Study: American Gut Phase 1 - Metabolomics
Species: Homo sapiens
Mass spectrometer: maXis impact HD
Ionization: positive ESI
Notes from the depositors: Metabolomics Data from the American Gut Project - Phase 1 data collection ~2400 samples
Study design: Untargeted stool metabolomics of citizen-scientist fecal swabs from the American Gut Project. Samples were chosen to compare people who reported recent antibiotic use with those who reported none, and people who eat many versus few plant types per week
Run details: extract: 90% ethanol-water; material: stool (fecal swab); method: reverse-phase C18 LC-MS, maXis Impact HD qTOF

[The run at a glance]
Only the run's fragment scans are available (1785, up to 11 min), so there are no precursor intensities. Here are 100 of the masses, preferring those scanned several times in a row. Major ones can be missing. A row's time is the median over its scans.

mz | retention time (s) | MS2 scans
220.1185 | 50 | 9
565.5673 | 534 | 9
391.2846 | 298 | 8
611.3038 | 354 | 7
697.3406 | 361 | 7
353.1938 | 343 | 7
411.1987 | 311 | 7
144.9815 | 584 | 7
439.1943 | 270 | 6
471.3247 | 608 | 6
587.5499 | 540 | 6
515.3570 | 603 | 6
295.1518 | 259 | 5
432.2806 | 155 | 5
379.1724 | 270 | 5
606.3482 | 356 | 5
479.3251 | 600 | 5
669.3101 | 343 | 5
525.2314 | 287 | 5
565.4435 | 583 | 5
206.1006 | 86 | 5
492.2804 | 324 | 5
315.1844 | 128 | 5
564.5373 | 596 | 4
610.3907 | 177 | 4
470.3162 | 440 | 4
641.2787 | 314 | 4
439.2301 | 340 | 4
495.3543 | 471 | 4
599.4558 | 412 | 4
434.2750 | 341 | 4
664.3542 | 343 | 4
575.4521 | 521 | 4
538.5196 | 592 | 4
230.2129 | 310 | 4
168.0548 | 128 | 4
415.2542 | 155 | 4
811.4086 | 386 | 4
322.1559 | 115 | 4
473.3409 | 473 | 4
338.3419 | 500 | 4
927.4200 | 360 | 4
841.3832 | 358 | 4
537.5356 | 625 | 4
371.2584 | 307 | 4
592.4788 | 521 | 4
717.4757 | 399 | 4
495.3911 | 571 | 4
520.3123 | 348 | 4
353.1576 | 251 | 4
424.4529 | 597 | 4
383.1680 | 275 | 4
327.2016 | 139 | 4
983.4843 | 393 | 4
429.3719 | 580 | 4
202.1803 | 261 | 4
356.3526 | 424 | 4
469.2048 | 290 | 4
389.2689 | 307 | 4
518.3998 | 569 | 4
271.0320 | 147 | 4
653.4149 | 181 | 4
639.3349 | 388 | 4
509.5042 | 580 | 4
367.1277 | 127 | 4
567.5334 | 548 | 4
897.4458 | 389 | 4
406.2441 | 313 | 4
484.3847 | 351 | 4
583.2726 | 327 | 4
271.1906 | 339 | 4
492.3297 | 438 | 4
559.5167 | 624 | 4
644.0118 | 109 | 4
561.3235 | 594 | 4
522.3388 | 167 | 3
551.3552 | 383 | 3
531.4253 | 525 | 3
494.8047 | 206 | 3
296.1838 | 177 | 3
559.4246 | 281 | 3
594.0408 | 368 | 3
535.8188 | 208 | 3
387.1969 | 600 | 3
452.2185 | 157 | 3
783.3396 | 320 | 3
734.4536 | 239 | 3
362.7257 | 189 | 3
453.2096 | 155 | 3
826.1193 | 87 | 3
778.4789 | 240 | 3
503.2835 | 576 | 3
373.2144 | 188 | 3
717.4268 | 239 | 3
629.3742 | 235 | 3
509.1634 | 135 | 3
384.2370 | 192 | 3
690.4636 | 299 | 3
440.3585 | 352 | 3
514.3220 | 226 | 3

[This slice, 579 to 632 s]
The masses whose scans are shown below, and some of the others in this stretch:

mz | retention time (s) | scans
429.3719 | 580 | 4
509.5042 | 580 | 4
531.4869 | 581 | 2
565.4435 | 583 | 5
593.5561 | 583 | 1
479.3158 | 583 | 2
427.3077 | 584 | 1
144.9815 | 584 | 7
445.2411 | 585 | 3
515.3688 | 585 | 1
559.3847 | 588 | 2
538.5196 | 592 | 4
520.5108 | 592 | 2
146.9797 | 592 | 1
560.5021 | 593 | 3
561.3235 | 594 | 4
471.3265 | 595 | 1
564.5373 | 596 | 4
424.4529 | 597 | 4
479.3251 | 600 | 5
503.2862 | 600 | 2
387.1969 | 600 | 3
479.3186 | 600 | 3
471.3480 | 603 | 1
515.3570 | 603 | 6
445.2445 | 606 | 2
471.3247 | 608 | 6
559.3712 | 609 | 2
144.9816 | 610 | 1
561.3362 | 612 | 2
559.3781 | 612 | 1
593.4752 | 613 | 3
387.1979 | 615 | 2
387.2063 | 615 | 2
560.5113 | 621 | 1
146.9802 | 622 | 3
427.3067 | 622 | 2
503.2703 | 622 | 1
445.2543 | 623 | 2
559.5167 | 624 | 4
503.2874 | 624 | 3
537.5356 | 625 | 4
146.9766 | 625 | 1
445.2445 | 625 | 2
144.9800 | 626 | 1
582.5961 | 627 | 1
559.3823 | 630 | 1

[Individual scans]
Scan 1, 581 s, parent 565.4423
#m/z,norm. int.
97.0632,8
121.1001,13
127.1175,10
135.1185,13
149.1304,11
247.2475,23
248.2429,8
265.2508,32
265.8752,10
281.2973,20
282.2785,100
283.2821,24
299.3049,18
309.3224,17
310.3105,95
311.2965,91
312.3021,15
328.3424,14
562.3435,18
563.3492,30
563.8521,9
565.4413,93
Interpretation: Fragments with one fitting formula: 121.1001 C9H13+. No confident formula. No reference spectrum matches.

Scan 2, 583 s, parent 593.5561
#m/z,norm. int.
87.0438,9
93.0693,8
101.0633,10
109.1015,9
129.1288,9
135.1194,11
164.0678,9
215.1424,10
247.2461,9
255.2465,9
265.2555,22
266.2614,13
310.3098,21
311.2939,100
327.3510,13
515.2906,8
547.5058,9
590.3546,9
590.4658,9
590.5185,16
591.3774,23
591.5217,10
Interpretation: Fragments with one fitting formula: 109.1015 C8H13+, 93.0693 C7H9+, 87.0438 C4H7O2+. No confident formula. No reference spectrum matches.

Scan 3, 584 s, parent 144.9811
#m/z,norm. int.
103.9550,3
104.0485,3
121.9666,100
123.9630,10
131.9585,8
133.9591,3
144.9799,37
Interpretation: Likely inorganic or metal-containing ion.

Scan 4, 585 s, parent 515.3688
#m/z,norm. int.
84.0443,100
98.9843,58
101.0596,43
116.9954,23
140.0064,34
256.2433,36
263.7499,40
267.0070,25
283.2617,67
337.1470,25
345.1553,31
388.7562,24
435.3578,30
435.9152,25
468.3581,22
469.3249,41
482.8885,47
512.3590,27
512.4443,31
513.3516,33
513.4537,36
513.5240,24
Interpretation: Mass differences fit C2H6O to 469.3249. Fragments with one fitting formula: 84.0443 C4H6NO+. Commonly read as 84.0443 (glutamate or glutamine fragment), though other structures fit. No confident formula. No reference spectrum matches.

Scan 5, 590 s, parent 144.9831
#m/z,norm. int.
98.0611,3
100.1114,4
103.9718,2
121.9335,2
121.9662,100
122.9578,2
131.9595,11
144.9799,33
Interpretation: Likely inorganic or metal-containing ion.

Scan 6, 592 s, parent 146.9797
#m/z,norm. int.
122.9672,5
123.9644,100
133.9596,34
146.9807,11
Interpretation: Likely inorganic or metal-containing ion.

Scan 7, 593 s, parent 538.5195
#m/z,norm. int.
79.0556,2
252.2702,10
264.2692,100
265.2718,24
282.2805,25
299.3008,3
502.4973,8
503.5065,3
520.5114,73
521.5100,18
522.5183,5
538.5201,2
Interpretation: ceramide; Cer 18:1;O2/16:0; C34H67NO3; [M+H]+.
Assigned peaks:
538.5201 = precursor
502.4973 = C34H64NO+ (2 H2O lost)
264.2692 = C18H34N+

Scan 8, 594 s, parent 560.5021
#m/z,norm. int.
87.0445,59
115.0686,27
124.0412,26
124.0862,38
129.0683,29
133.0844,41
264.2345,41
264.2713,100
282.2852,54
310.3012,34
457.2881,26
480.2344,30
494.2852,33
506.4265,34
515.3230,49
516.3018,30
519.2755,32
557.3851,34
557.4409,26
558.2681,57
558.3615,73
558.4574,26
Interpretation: Comes out with scan 7, and the two masses fit one molecule, C34H67NO3, as [M+H]+ there and [M+Na]+ here. Going by this scan only: Ion formula C36H66NO3+; adduct and structure open. This scan alone may not settle the call.

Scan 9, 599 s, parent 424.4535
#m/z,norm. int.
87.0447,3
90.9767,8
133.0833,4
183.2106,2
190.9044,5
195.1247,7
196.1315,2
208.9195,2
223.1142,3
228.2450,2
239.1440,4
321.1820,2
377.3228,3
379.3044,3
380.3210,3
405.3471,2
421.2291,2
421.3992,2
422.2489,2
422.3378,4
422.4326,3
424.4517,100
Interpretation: Ion formula probably C28H58NO+. This scan alone may not settle the call.

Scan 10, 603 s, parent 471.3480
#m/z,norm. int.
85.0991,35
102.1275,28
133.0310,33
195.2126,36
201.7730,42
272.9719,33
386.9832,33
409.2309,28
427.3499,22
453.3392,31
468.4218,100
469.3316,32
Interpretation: Ion formula probably C30H47O4+. This scan alone may not settle the call.

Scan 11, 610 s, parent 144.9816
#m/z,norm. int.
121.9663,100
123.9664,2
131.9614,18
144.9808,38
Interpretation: Likely inorganic or metal-containing ion.

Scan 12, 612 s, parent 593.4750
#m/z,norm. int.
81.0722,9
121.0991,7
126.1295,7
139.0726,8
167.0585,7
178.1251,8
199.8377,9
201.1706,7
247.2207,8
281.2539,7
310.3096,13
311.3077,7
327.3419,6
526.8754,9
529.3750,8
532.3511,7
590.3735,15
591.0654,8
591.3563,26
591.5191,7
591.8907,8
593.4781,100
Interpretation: Ion formula probably C36H65O6+. This scan alone may not settle the call.

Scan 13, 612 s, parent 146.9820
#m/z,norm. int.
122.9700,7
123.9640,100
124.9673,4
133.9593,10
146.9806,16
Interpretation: Likely inorganic or metal-containing ion.

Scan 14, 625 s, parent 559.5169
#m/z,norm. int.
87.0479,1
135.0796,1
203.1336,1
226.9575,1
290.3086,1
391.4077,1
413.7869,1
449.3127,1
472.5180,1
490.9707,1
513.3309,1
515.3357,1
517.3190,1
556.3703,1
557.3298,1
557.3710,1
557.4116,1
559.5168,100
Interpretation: Ion formula probably C34H68N2NaO2+. Another ion of the same compound would help confirm this.

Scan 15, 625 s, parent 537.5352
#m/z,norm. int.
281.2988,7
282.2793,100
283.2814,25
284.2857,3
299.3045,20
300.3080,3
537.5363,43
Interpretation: [M+H]+ of C34H68N2O2; a weak lead is N-[2-(hexadecanoylamino)ethyl]hexadecanamide, CCCCCCCCCCCCCCCC(=O)NCCNC(=O)CCCCCCCCCCCCCCC or something close to it. This scan alone may not settle the call.
Assigned peaks:
537.5363 = precursor
299.3045 = C18H39N2O+
282.2793 = C18H36NO+

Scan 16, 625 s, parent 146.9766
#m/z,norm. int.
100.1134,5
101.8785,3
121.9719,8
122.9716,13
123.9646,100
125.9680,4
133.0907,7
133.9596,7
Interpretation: Likely inorganic or metal-containing ion.

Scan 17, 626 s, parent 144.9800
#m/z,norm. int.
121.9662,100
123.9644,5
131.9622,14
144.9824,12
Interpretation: Likely inorganic or metal-containing ion.

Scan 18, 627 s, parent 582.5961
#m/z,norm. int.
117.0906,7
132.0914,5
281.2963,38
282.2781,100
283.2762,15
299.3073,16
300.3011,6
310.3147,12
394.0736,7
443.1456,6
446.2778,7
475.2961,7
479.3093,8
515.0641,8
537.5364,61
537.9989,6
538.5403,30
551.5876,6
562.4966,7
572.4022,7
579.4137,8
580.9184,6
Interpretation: [M+NH4]+ of C36H72N2O2; a weak lead is N-[2-(hexadecanoylamino)ethyl]octadecanamide, CCCCCCCCCCCCCCCCCC(=O)NCCNC(=O)CCCCCCCCCCCCCCC or something close to it. This scan alone may not settle the call.
Assigned peaks:
537.5364 = C34H69N2O2+ (C2H7N lost)
300.3011 = C17H38N3O+
282.2781 = C18H36NO+
281.2963 = C18H37N2+
117.0906 = C6H13O2+

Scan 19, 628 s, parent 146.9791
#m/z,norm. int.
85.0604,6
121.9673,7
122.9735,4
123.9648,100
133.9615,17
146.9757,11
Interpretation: Likely inorganic or metal-containing ion.

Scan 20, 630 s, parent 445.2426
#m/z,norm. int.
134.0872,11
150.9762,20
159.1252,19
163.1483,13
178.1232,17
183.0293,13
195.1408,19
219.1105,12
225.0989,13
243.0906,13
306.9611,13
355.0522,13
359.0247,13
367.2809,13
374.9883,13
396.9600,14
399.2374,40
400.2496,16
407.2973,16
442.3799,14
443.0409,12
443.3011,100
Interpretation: Mass differences fit CH2O2 to 399.2374. Fragments with one fitting formula: 163.1483 C12H19+. No confident formula. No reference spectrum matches.

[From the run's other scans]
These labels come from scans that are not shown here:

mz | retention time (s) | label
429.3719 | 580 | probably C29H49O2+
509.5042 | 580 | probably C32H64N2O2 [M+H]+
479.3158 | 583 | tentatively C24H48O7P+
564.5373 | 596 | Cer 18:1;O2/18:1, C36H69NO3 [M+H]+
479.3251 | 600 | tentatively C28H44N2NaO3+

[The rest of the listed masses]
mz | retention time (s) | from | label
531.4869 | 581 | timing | probably [M+Na]+ of the molecule that gives 509.5042 (C32H64N2O2)
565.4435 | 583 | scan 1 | no label
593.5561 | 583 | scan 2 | no label
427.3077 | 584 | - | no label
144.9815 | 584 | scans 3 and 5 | probably an inorganic or metal-containing ion
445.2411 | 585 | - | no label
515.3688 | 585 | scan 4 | no label
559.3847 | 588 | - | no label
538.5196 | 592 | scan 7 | Cer 18:1;O2/16:0, C34H67NO3 [M+H]+
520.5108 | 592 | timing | probably [M+H-H2O]+ of the molecule that gives 538.5196 (Cer 18:1;O2/16:0)
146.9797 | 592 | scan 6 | probably an inorganic or metal-containing ion
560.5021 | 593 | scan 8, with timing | probably C36H66NO3+, though it may just be [M+Na]+ of the molecule that gives 538.5196 (Cer 18:1;O2/16:0)
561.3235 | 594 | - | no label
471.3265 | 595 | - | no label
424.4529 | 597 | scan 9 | tentatively C28H58NO+
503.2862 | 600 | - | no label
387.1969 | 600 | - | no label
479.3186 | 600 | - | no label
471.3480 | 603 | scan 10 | tentatively C30H47O4+
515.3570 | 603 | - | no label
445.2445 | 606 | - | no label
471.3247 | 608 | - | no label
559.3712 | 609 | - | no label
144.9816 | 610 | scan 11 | probably an inorganic or metal-containing ion
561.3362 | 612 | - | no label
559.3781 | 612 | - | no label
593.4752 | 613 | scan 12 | tentatively C36H65O6+
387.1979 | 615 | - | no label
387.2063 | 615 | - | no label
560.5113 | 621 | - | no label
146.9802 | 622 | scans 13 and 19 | probably an inorganic or metal-containing ion
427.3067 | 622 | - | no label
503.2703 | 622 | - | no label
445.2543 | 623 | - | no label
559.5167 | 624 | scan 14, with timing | probably [M+Na]+ of the molecule that gives 537.5356 (tentatively N-[2-(hexadecanoylamino)ethyl]hexadecanamide or an isomer), usually a lab contaminant
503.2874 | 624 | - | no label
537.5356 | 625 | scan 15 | tentatively N-[2-(hexadecanoylamino)ethyl]hexadecanamide or an isomer, C34H68N2O2 [M+H]+, usually a lab contaminant
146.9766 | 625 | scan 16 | probably an inorganic or metal-containing ion
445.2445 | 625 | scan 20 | no label
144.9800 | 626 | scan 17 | probably an inorganic or metal-containing ion
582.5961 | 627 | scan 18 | tentatively N-[2-(hexadecanoylamino)ethyl]octadecanamide or an isomer, C36H72N2O2 [M+NH4]+, usually a lab contaminant
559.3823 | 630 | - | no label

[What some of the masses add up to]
- At 580 s, 2 masses probably come from one molecule, C32H64N2O2: 509.5042 [M+H]+ and 531.4869 [M+Na]+.
- At 592 s, 2 masses probably come from one molecule, Cer 18:1;O2/16:0 (C34H67NO3): 538.5196 [M+H]+ and 520.5108 [M+H-H2O]+.
- At 625 s, 2 masses probably come from one molecule, tentatively N-[2-(hexadecanoylamino)ethyl]hexadecanamide or an isomer (C34H68N2O2), usually a lab contaminant: 537.5356 [M+H]+ and 559.5167 [M+Na]+.